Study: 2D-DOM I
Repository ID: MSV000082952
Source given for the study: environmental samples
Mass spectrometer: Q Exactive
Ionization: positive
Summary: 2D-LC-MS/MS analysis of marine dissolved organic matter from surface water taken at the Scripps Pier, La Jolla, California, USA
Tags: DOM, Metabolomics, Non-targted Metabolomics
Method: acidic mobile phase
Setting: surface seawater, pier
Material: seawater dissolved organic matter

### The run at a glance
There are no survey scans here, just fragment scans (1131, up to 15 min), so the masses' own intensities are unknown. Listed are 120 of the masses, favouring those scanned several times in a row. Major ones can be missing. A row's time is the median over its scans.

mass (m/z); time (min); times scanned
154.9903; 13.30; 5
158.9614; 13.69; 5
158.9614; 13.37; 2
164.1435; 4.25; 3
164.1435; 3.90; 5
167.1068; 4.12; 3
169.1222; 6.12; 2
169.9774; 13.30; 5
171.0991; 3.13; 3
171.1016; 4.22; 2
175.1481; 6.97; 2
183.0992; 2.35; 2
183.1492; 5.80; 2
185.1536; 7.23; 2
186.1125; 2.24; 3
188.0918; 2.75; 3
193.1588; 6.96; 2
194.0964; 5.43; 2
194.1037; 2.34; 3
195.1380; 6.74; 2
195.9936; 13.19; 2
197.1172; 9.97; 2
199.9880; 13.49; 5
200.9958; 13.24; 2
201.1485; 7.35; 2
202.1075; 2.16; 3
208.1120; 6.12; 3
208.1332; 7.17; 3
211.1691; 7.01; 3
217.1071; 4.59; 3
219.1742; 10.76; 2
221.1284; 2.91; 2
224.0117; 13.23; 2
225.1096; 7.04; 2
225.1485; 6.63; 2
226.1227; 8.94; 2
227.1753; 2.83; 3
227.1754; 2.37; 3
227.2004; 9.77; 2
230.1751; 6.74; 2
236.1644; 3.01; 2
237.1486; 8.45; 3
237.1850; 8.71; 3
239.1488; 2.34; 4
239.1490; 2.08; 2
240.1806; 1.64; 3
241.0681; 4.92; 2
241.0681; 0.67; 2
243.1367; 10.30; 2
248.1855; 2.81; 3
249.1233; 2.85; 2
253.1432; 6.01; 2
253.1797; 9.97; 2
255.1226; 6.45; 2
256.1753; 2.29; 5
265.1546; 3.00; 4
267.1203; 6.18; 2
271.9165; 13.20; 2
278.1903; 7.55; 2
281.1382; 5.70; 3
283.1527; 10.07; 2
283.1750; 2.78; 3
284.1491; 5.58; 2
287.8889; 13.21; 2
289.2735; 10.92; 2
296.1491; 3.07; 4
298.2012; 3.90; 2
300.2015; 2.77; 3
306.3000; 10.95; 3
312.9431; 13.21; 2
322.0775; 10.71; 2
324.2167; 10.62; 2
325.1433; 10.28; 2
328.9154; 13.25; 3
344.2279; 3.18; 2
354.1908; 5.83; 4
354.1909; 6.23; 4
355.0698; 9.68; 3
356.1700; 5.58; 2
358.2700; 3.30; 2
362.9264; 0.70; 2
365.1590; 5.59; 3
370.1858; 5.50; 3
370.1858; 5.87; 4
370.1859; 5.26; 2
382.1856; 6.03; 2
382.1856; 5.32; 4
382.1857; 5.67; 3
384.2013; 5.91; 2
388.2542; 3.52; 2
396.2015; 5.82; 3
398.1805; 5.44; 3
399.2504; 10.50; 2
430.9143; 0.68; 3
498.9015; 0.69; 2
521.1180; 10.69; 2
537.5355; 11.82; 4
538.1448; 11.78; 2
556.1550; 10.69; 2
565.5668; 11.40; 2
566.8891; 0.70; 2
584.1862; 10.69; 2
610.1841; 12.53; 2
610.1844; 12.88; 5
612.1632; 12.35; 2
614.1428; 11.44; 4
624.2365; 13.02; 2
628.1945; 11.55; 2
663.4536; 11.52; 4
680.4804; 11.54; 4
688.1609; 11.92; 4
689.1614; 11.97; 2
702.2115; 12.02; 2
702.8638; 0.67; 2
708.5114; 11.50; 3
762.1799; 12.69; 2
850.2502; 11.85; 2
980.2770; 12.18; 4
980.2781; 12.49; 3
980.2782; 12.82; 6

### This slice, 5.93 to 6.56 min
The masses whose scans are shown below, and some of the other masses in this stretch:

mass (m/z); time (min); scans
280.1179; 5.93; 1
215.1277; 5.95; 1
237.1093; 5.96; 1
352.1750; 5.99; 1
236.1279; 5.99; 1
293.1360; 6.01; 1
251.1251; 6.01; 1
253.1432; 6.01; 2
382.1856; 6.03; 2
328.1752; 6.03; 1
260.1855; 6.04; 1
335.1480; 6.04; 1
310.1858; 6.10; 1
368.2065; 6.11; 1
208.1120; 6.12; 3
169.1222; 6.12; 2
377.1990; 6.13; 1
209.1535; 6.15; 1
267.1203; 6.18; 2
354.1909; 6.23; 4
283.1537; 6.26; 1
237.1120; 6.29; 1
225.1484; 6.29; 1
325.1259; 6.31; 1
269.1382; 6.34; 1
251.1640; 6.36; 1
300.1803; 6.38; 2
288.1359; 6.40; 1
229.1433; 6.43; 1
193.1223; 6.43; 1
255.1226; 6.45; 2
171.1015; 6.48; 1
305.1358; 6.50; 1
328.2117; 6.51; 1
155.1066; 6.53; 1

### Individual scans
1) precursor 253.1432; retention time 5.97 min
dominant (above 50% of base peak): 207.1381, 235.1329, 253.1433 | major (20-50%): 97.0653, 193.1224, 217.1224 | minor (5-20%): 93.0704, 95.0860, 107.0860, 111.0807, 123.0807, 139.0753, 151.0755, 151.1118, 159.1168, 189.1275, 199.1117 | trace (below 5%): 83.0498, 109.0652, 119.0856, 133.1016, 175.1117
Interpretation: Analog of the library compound (CC(C(=O)O)=C1CCC2(C)CCC(O)C(C)C2C1=O); mass difference -14.0157, -CH2. So [M+H]+ of C14H20O4. Treat the relationship as a lead only.
Assigned peaks: 83.0498 C5H7O+ loss of C9H14O3; 93.0704 C7H9+ loss of C7H12O4; 95.0860 C7H11+ loss of C7H10O4; 97.0653 C6H9O+ loss of C8H12O3; 107.0860 C8H11+ loss of C6H10O4; 109.0652 C7H9O+ loss of C7H12O3; 111.0807 C7H11O+ loss of C7H10O3; 119.0856 C9H11+ loss of C5H10O4; 123.0807 C8H11O+ loss of C6H10O3; 133.1016 C10H13+ loss of C4H8O4; 151.1118 C10H15O+ loss of C4H6O3; 159.1168 C12H15+ loss of C2H6O4; 175.1117 C12H15O+ loss of C2H6O3; 189.1275 C13H17O+ loss of CH2O2 + H2O; 193.1224 C12H17O2+ loss of C2H4O2; 207.1381 C13H19O2+ loss of CH2O2; 217.1224 C14H17O2+ loss of 2 H2O; 235.1329 C14H19O3+ loss of H2O; 253.1433 C14H21O4+ precursor

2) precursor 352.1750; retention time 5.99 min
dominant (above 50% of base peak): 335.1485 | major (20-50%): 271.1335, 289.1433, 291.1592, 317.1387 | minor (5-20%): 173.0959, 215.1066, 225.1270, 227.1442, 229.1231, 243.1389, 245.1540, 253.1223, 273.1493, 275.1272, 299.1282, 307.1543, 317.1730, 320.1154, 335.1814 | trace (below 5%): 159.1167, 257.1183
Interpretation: Ion C18H26NO6+, likely [M+NH4]+ of C18H22O6; structure open.
Assigned peaks: 159.1167 C12H15+ loss of C6H11NO6; 173.0959 C12H13O+ loss of C6H13NO5; 215.1066 C14H15O2+ loss of C4H11NO4; 225.1270 C16H17O+; 227.1442 C16H19O+ loss of C2H7NO5; 229.1231 C15H17O2+ loss of C3H9NO4; 243.1389 C16H19O2+ loss of C2H7NO4; 245.1540 C16H21O2+ loss of C2H5NO4; 253.1223 C17H17O2+; 257.1183 C16H17O3+; 271.1335 C17H19O3+; 273.1493 C17H21O3+ loss of CH5NO3; 289.1433 C17H21O4+ loss of CH5NO2; 291.1592 C17H23O4+ loss of CH3NO2; 299.1282 C18H19O4+ loss of 2 H2O + NH3; 307.1543 C17H23O5+ loss of CH3NO; 317.1387 C18H21O5+ loss of H2O + NH3

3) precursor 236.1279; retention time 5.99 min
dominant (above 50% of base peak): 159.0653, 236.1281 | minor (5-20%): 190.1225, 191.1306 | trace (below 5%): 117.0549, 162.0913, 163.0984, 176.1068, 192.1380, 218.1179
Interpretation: Ion C13H18NO3+, likely [M+H]+ of C13H17NO3; structure open.

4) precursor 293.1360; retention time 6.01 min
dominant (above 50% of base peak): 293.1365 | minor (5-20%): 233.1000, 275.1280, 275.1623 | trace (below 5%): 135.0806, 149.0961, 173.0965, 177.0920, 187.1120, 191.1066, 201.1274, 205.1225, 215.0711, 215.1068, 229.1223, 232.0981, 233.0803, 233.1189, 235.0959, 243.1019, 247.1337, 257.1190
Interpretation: The ion is C14H22NaO5+. Another ion of the same compound would help confirm this.

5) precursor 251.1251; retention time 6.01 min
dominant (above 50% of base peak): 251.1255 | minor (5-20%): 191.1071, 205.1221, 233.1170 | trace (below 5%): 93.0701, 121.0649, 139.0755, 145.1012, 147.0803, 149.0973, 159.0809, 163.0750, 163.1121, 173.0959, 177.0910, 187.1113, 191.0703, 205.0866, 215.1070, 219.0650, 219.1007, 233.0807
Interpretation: Best ion formula, uncertain: C12H20NaO4+. This spectrum alone may not be enough to confirm it.
Assigned peaks: 93.0701 C7H9+ loss of C5H11NaO4; 121.0649 C8H9O+; 139.0755 C8H11O2+ loss of C4H9NaO2; 145.1012 C11H13+; 147.0803 C10H11O+; 149.0973 C10H13O+; 159.0809 C11H11O+; 163.0750 C10H11O2+; 163.1121 C11H15O+; 173.0959 C12H13O+; 177.0910 C11H13O2+; 191.1071 C12H15O2+; 251.1255 C12H20NaO4+ precursor

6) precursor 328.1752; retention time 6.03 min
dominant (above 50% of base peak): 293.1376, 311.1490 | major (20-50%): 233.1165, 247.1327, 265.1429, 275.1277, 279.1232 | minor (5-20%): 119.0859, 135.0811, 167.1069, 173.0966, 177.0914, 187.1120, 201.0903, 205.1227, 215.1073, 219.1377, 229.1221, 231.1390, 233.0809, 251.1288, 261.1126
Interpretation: Ion C16H26NO6+, likely [M+NH4]+ of C16H22O6; structure open.
Assigned peaks: 119.0859 C9H11+; 135.0811 C9H11O+ loss of C7H15NO5; 167.1069 C10H15O2+ loss of C6H11NO4; 173.0966 C12H13O+; 177.0914 C11H13O2+ loss of C5H13NO4; 187.1120 C13H15O+; 205.1227 C13H17O2+ loss of C3H9NO4; 215.1073 C14H15O2+; 219.1377 C14H19O2+ loss of C2H7NO4; 229.1221 C15H17O2+; 231.1390 C15H19O2+; 233.0809 C13H13O4+; 247.1327 C15H19O3+; 251.1288 C14H19O4+ loss of C2H7NO2; 261.1126 C15H17O4+; 275.1277 C16H19O4+ loss of 2 H2O + NH3; 279.1232 C15H19O5+; 311.1490 C16H23O6+ loss of NH3

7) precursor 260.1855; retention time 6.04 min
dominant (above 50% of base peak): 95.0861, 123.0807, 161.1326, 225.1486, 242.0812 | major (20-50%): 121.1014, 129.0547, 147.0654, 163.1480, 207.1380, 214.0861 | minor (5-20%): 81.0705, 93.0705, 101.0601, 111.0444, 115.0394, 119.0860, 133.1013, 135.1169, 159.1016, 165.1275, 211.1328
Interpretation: Ion C13H26NO4+, likely [M+NH4]+ of C13H22O4; structure open.
Assigned peaks: 81.0705 C6H9+ loss of C7H17NO4; 93.0705 C7H9+; 95.0861 C7H11+ loss of C6H15NO4; 101.0601 C5H9O2+ loss of C8H17NO2; 111.0444 C6H7O2+; 115.0394 C5H7O3+ loss of C8H19NO; 119.0860 C9H11+; 121.1014 C9H13+; 123.0807 C8H11O+; 129.0547 C6H9O3+ loss of C7H17NO; 133.1013 C10H13+; 135.1169 C10H15+; 147.0654 C6H11O4+ loss of C7H15N; 159.1016 C8H15O3+ loss of C5H11NO; 161.1326 C12H17+; 163.1480 C12H19+; 165.1275 C11H17O+; 207.1380 C13H19O2+ loss of 2 H2O + NH3; 211.1328 C12H19O3+; 225.1486 C13H21O3+ loss of H2O + NH3

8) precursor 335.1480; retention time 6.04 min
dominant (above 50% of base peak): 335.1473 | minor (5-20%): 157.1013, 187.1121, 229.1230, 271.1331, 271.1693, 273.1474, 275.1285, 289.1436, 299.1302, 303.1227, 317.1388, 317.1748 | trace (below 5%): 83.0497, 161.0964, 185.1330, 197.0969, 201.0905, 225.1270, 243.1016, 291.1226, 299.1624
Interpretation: Appears at about the same time as scan 2, and together they fit one molecule, C18H22O6, as [M+NH4]+ there and [M+H]+ here. Without that clue: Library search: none. Formula: undetermined. Mass differences fit H2O to 317.1388, CH4O to 303.1227, CH2O2 to 289.1436, CH2O2 + H2O to 271.1331. By mass alone: 157.1013 C12H13+, 83.0497 C5H7O+.

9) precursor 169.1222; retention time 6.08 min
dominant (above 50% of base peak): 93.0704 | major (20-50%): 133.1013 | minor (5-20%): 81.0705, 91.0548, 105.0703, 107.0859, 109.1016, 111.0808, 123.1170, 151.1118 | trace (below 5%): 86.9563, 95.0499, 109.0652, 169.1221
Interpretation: Ion C10H17O2+, likely [M+H]+ of C10H16O2; structure open.
Assigned peaks: 81.0705 C6H9+ loss of C4H8O2; 91.0548 C7H7+; 93.0704 C7H9+ loss of C3H8O2; 105.0703 C8H9+; 107.0859 C8H11+ loss of C2H6O2; 109.0652 C7H9O+ loss of C3H8O; 109.1016 C8H13+ loss of C2H4O2; 111.0808 C7H11O+ loss of C3H6O; 123.1170 C9H15+ loss of CH2O2; 133.1013 C10H13+ loss of 2 H2O; 151.1118 C10H15O+ loss of H2O; 169.1221 C10H17O2+ precursor

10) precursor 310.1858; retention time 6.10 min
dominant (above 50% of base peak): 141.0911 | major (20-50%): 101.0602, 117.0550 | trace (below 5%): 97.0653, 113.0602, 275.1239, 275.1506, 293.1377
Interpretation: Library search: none. Candidate ion formulas, none certain: C13H28NO7+ 0.82. The first would be C13H24O7 as [M+NH4]+. Under C13H28NO7+: assigned ions: 141.0911 C8H13O2+, 117.0550 C5H9O3+, 101.0602 C5H9O2+, 97.0653 C6H9O+.

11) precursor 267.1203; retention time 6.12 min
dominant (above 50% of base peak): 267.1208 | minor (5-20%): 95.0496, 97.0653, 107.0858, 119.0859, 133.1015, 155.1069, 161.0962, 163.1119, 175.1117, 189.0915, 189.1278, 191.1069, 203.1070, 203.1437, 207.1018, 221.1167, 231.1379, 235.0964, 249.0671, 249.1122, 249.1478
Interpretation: The ion is C12H20NaO5+. Another ion of the same compound would help confirm this.
Assigned peaks: 95.0496 C6H7O+ loss of C6H13NaO4; 97.0653 C6H9O+ loss of C6H11NaO4; 107.0858 C8H11+ loss of C4H9NaO5; 119.0859 C9H11+; 133.1015 C10H13+; 155.1069 C9H15O2+ loss of C3H5NaO3; 161.0962 C11H13O+; 163.1119 C11H15O+; 175.1117 C12H15O+; 189.0915 C12H13O2+; 191.1069 C12H15O2+; 207.1018 C12H15O3+; 267.1208 C12H20NaO5+ precursor

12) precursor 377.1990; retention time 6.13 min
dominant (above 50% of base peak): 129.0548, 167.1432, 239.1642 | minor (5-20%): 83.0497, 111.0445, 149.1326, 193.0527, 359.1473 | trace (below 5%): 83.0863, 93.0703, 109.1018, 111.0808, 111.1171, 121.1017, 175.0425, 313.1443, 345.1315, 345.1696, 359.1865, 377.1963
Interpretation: Ion C20H30N2O3P+; neutral C20H29N2O3P, RDBE 8; structure open.
Assigned peaks: 149.1326 C11H17+; 377.1963 C20H30N2O3P+ precursor

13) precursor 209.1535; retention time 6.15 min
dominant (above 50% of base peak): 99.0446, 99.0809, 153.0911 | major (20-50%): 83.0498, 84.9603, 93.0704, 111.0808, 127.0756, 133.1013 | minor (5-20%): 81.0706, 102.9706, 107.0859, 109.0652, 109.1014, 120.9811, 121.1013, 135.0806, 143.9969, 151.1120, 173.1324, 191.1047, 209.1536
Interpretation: The ion is C13H21O2+.
Assigned peaks: 81.0706 C6H9+ loss of C7H12O2; 83.0498 C5H7O+ loss of C8H14O; 93.0704 C7H9+ loss of C6H12O2; 99.0446 C5H7O2+ loss of C8H14; 99.0809 C6H11O+ loss of C7H10O; 107.0859 C8H11+ loss of C5H10O2; 109.0652 C7H9O+ loss of C6H12O; 109.1014 C8H13+ loss of C5H8O2; 111.0808 C7H11O+ loss of C6H10O; 121.1013 C9H13+ loss of C4H8O2; 127.0756 C7H11O2+ loss of C6H10; 133.1013 C10H13+ loss of C3H8O2; 135.0806 C9H11O+ loss of C4H10O; 151.1120 C10H15O+ loss of C3H6O; 153.0911 C9H13O2+ loss of C4H8; 173.1324 C13H17+ loss of 2 H2O; 209.1536 C13H21O2+ precursor

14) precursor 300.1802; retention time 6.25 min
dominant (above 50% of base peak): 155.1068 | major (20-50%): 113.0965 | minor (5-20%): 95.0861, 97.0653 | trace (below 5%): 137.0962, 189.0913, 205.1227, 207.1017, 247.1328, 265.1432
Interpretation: Ion C15H26NO5+, likely [M+NH4]+ of C15H22O5; structure open.
Assigned peaks: 95.0861 C7H11+; 97.0653 C6H9O+; 113.0965 C7H13O+ loss of C8H13NO4; 155.1068 C9H15O2+ loss of C6H11NO3; 265.1432 C15H21O4+ loss of H2O + NH3
Structure candidates for C15H22O5 [M+NH4]+, most likely first: artemisinin, CC1CCC2C(C)C(=O)OC3OC4(C)CCC1C32OO4 0.22; something else 0.78

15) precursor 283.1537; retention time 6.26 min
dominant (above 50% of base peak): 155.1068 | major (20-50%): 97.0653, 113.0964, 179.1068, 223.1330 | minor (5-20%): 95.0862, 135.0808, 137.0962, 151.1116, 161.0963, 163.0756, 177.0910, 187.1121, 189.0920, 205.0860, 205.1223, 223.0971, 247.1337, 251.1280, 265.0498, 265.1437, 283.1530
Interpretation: Ion C15H23O5+, likely [M+H]+ of C15H22O5; structure open.
Assigned peaks: 95.0862 C7H11+ loss of C8H12O5; 97.0653 C6H9O+ loss of C9H14O4; 113.0964 C7H13O+ loss of C8H10O4; 135.0808 C9H11O+ loss of C6H12O4; 137.0962 C9H13O+ loss of C6H10O4; 151.1116 C10H15O+ loss of C5H8O4; 155.1068 C9H15O2+ loss of C6H8O3; 161.0963 C11H13O+ loss of C4H10O4; 163.0756 C10H11O2+ loss of C5H12O3; 177.0910 C11H13O2+ loss of C4H10O3; 179.1068 C11H15O2+ loss of C4H8O3; 187.1121 C13H15O+; 189.0920 C12H13O2+; 205.0860 C12H13O3+; 205.1223 C13H17O2+ loss of C2H6O3; 223.0971 C12H15O4+ loss of C3H8O; 223.1330 C13H19O3+ loss of C2H4O2; 247.1337 C15H19O3+ loss of 2 H2O; 251.1280 C14H19O4+ loss of CH4O; 265.1437 C15H21O4+ loss of H2O; 283.1530 C15H23O5+ precursor
Structure candidates for C15H22O5 [M+H]+, most likely first: artemisinin, CC1CCC2C(C)C(=O)OC3OC4(C)CCC1C32OO4 0.46; CC1CCC2C3(COC4OC5(C)CCC1C42OO5)CO3 0.12; CC1=COC2OC3(C)CCC4C(C)C(O)CC1C24OO3 0.10; 3,4-dimethyl-5-carboxypropyl-2-furanpentanoic acid, Cc1c(CCCCC(=O)O)oc(CCCC(=O)O)c1C 0.04; 3,4-dimethyl-5-carboxyethyl-2-furanhexanoic acid, Cc1c(CCCCCC(=O)O)oc(CCC(=O)O)c1C 0.04; something else 0.24

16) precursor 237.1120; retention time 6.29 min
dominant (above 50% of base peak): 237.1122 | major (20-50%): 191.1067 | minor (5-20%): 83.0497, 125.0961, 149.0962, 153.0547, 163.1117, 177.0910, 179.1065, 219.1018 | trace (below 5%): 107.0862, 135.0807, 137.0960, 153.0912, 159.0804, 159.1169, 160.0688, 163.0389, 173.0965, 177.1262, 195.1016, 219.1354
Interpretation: Ion C13H17O4+, likely [M+H]+ of C13H16O4; structure open.
Assigned peaks: 83.0497 C5H7O+ loss of C8H10O3; 107.0862 C8H11+ loss of C5H6O4; 125.0961 C8H13O+ loss of C5H4O3; 135.0807 C9H11O+ loss of C4H6O3; 137.0960 C9H13O+ loss of C4H4O3; 149.0962 C10H13O+ loss of C3H4O3; 153.0547 C8H9O3+ loss of C5H8O; 153.0912 C9H13O2+ loss of C4H4O2; 159.0804 C11H11O+ loss of C2H6O3; 159.1169 C12H15+ loss of CH2O4; 163.0389 C9H7O3+ loss of C4H10O; 163.1117 C11H15O+ loss of C2H2O3; 173.0965 C12H13O+ loss of CH2O2 + H2O; 177.0910 C11H13O2+ loss of C2H4O2; 179.1065 C11H15O2+ loss of C2H2O2; 191.1067 C12H15O2+ loss of CH2O2; 195.1016 C11H15O3+ loss of C2H2O; 219.1018 C13H15O3+ loss of H2O; 237.1122 C13H17O4+ precursor
Structure candidates for C13H16O4 [M+H]+, most likely first: CC1(C)CC(=O)C2=C(C1)OC1OC(=O)CC21C 0.21; CC1(C)CC(=O)C2=C(C1)OC1(C)OC(=O)CC21 0.16; CC1(C)CC(=O)C2=C(C1)OC1(CCC(=O)O1)C2 0.05; COC1=C(C)C(=O)C(C)(C2=CC(=O)OC2)CC1 0.05; CC1(C)CC(=O)C2=C(C1)OC1OCC(=O)CC21 0.03; something else 0.50

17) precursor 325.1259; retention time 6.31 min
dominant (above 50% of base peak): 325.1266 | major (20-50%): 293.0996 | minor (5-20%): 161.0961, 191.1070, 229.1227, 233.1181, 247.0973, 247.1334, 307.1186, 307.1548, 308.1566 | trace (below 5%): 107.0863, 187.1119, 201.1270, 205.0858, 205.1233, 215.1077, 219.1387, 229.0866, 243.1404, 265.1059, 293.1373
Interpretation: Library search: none. Candidate ion formulas, none certain: C14H22NaO7+ 0.15. Mass differences fit CH4O to 293.0996, C2H4O2 to 265.1059. By mass alone: 161.0961 C11H13O+.

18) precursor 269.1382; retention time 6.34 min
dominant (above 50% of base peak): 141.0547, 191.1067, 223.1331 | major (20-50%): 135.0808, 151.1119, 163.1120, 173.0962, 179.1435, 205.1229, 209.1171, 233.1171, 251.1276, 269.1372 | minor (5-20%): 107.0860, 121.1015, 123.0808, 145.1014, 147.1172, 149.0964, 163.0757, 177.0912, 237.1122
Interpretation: The ion is C14H21O5+.
Assigned peaks: 107.0860 C8H11+ loss of C6H10O5; 121.1015 C9H13+ loss of C5H8O5; 123.0808 C8H11O+ loss of C6H10O4; 135.0808 C9H11O+ loss of C5H10O4; 141.0547 C7H9O3+ loss of C7H12O2; 145.1014 C11H13+ loss of C3H8O5; 147.1172 C11H15+ loss of C3H6O5; 149.0964 C10H13O+ loss of C4H8O4; 151.1119 C10H15O+ loss of C4H6O4; 163.0757 C10H11O2+ loss of C4H10O3; 163.1120 C11H15O+ loss of C3H6O4; 173.0962 C12H13O+; 177.0912 C11H13O2+ loss of C3H8O3; 179.1435 C12H19O+ loss of C2H2O4; 191.1067 C12H15O2+ loss of C2H6O3; 205.1229 C13H17O2+ loss of CH2O2 + H2O; 209.1171 C12H17O3+ loss of C2H4O2; 223.1331 C13H19O3+ loss of CH2O2; 233.1171 C14H17O3+ loss of 2 H2O; 237.1122 C13H17O4+ loss of CH4O; 251.1276 C14H19O4+ loss of H2O; 269.1372 C14H21O5+ precursor

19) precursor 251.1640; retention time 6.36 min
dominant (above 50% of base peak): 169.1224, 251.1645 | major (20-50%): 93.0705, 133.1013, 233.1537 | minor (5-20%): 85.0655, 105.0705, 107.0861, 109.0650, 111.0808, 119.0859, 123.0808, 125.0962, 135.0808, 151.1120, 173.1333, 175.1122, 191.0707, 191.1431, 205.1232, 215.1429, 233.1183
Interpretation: The ion is C15H23O3+.
Assigned peaks: 85.0655 C5H9O+ loss of C10H14O2; 93.0705 C7H9+ loss of C8H14O3; 105.0705 C8H9+ loss of C7H14O3; 107.0861 C8H11+ loss of C7H12O3; 109.0650 C7H9O+ loss of C8H14O2; 111.0808 C7H11O+ loss of C8H12O2; 119.0859 C9H11+ loss of C6H12O3; 123.0808 C8H11O+ loss of C7H12O2; 125.0962 C8H13O+ loss of C7H10O2; 133.1013 C10H13+ loss of C5H10O3; 135.0808 C9H11O+ loss of C6H12O2; 151.1120 C10H15O+ loss of C5H8O2; 169.1224 C10H17O2+ loss of C5H6O; 173.1333 C13H17+ loss of C2H6O3; 175.1122 C12H15O+ loss of C3H8O2; 191.1431 C13H19O+ loss of C2H4O2; 205.1232 C13H17O2+ loss of C2H6O; 215.1429 C15H19O+ loss of 2 H2O; 233.1537 C15H21O2+ loss of H2O; 251.1645 C15H23O3+ precursor

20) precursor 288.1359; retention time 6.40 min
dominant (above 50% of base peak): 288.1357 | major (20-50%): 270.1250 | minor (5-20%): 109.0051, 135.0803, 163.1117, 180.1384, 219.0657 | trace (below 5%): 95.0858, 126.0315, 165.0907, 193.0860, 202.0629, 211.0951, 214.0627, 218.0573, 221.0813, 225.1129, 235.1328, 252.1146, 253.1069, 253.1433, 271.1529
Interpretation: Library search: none. Formula: undetermined. Mass differences fit H2O to 270.1250. By mass alone: 163.1117 C11H15O+, 135.0803 C9H11O+, 95.0858 C7H11+.

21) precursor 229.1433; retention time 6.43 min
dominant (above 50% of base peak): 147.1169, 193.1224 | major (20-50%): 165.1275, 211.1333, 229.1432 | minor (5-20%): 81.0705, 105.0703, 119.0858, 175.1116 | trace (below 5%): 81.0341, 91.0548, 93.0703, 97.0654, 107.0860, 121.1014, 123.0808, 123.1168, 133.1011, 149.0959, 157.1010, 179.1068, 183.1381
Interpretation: A weak lead: FA 12:2;O2, C12H20O4, [M+H]+.
Assigned peaks: 81.0705 C6H9+ loss of C6H12O4; 91.0548 C7H7+; 105.0703 C8H9+; 119.0858 C9H11+; 123.1168 C9H15+ loss of C3H6O4; 133.1011 C10H13+; 147.1169 C11H15+; 149.0959 C10H13O+; 165.1275 C11H17O+ loss of CH2O2 + H2O; 175.1116 C12H15O+ loss of 3 H2O; 193.1224 C12H17O2+ loss of 2 H2O; 211.1333 C12H19O3+ loss of H2O; 229.1432 C12H21O4+ precursor

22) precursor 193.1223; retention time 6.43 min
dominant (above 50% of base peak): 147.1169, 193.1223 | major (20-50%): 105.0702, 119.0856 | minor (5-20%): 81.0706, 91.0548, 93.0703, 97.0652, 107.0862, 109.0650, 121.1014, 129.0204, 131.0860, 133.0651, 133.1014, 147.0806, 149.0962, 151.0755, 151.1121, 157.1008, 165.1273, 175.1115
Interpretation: Appears at about the same time as scan 21, and together they fit one molecule, C12H20O4, as [M+H]+ there and [M+H-2H2O]+ here. The ion is then C12H17O2+.
Assigned peaks: 81.0706 C6H9+ loss of C6H8O2; 91.0548 C7H7+ loss of C5H10O2; 93.0703 C7H9+ loss of C5H8O2; 97.0652 C6H9O+ loss of C6H8O; 105.0702 C8H9+ loss of C4H8O2; 107.0862 C8H11+ loss of C4H6O2; 109.0650 C7H9O+ loss of C5H8O; 119.0856 C9H11+ loss of C3H6O2; 121.1014 C9H13+ loss of C3H4O2; 131.0860 C10H11+ loss of C2H6O2; 133.0651 C9H9O+ loss of C3H8O; 133.1014 C10H13+ loss of C2H4O2; 147.0806 C10H11O+ loss of C2H6O; 147.1169 C11H15+ loss of CH2O2; 149.0962 C10H13O+ loss of C2H4O; 151.0755 C9H11O2+ loss of C3H6; 151.1121 C10H15O+ loss of C2H2O; 157.1008 C12H13+ loss of 2 H2O; 165.1273 C11H17O+ loss of CO; 175.1115 C12H15O+ loss of H2O; 193.1223 C12H17O2+ precursor

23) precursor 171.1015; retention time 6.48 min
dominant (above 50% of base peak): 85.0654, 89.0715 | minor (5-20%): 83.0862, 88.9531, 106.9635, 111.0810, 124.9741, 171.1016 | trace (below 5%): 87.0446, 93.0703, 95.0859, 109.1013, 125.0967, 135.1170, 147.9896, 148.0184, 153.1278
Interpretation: Ion C9H15O3+, likely [M+H]+ of C9H14O3; structure open.
Assigned peaks: 83.0862 C6H11+ loss of C3H4O3; 85.0654 C5H9O+ loss of C4H6O2; 111.0810 C7H11O+ loss of C2H4O2; 171.1016 C9H15O3+ precursor

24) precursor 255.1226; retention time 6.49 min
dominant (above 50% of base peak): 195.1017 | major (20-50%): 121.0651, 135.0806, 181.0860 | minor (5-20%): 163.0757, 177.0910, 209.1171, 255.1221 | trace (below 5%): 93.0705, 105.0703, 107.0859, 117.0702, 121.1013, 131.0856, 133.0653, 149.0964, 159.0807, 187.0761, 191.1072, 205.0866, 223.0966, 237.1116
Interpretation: Ion C13H19O5+, likely [M+H]+ of C13H18O5; structure open.
Assigned peaks: 93.0705 C7H9+ loss of C6H10O5; 107.0859 C8H11+ loss of C5H8O5; 121.0651 C8H9O+ loss of C5H10O4; 135.0806 C9H11O+ loss of C4H8O4; 163.0757 C10H11O2+ loss of C3H8O3; 177.0910 C11H13O2+ loss of C2H6O3; 181.0860 C10H13O3+ loss of C3H6O2; 195.1017 C11H15O3+ loss of C2H4O2; 209.1171 C12H17O3+ loss of CH2O2; 255.1221 C13H19O5+ precursor

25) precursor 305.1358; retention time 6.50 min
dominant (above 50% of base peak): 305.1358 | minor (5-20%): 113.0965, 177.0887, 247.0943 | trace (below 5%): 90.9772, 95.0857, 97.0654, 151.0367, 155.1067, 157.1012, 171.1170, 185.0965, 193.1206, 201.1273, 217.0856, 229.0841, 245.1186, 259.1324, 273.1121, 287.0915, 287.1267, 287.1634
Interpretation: Ion C15H22NaO5+, likely [M+Na]+ of C15H22O5; structure open.
Assigned peaks: 95.0857 C7H11+; 97.0654 C6H9O+; 113.0965 C7H13O+ loss of C8H9NaO4; 151.0367 C6H8NaO3+ loss of C9H14O2; 155.1067 C9H15O2+ loss of C6H7NaO3; 177.0887 C9H14NaO2+ loss of C6H8O3; 201.1273 C14H17O+; 229.0841 C12H14NaO3+ loss of C3H8O2; 247.0943 C12H16NaO4+ loss of C3H6O; 287.1267 C15H20NaO4+ loss of H2O; 305.1358 C15H22NaO5+ precursor

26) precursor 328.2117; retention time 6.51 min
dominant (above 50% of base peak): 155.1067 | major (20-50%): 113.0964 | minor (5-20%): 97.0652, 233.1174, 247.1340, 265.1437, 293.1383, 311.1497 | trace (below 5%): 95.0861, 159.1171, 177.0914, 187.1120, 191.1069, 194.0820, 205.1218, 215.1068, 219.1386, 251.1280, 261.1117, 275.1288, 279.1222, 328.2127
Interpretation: Best ion formula, uncertain: C17H30NO5+.
Assigned peaks: 97.0652 C6H9O+; 113.0964 C7H13O+; 155.1067 C9H15O2+ loss of C8H15NO3; 233.1174 C14H17O3+; 247.1340 C15H19O3+; 265.1437 C15H21O4+; 328.2127 C17H30NO5+ precursor

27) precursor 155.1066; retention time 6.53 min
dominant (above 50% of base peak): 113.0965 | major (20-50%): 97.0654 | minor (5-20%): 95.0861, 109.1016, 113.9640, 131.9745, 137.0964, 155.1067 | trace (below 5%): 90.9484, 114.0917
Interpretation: The ion is C9H15O2+.
Assigned peaks: 95.0861 C7H11+ loss of C2H4O2; 97.0654 C6H9O+ loss of C3H6O; 109.1016 C8H13+ loss of CH2O2; 113.0965 C7H13O+ loss of C2H2O; 137.0964 C9H13O+ loss of H2O; 155.1067 C9H15O2+ precursor

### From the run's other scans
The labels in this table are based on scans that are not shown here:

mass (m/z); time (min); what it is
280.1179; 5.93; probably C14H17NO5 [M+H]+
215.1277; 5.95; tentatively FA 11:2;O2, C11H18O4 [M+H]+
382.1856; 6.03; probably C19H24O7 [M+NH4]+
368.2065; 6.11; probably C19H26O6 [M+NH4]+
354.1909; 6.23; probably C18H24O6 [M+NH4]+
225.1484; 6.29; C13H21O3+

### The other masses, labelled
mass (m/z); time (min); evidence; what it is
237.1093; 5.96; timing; probably [M+Na]+ of the molecule that gives 215.1277 (tentatively FA 11:2;O2)
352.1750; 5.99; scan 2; probably C18H22O6 [M+NH4]+
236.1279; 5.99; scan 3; probably C13H17NO3 [M+H]+
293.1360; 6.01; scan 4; probably C14H22NaO5+
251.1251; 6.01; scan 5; tentatively C12H20NaO4+
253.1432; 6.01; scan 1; probably C14H20O4 [M+H]+
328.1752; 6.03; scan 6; probably C16H22O6 [M+NH4]+
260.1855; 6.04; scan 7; probably C13H22O4 [M+NH4]+
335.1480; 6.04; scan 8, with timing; probably [M+H]+ of the molecule that gives 352.1750 (C18H22O6)
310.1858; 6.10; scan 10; unknown
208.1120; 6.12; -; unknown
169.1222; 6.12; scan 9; probably C10H16O2 [M+H]+
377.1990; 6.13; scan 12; C20H30N2O3P+
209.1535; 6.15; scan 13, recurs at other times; C13H21O2+ (perhaps background, or a peak's tail)
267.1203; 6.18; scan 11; probably C12H20NaO5+
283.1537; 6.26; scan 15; probably C15H22O5 [M+H]+
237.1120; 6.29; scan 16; probably C13H16O4 [M+H]+
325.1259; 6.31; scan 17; unknown
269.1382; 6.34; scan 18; C14H21O5+
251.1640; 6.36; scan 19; C15H23O3+
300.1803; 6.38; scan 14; probably C15H22O5 [M+NH4]+
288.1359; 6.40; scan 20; unknown
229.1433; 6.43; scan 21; tentatively FA 12:2;O2, C12H20O4 [M+H]+
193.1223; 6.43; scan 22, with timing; probably [M+H-2H2O]+ of the molecule that gives 229.1433 (tentatively FA 12:2;O2)
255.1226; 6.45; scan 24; probably C13H18O5 [M+H]+
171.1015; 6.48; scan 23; probably C9H14O3 [M+H]+
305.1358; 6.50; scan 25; probably C15H22O5 [M+Na]+
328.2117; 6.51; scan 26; tentatively C17H30NO5+
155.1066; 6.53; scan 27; C9H15O2+

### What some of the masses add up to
- At 5.95 min, 2 masses probably come from one molecule, tentatively FA 11:2;O2 (C11H18O4): 215.1277 [M+H]+ and 237.1093 [M+Na]+.
- At 5.99 min, 2 masses probably come from one molecule, C18H22O6: 352.1750 [M+NH4]+ and 335.1480 [M+H]+.
- At 6.43 min, 2 masses probably come from one molecule, tentatively FA 12:2;O2 (C12H20O4): 229.1433 [M+H]+ and 193.1223 [M+H-2H2O]+.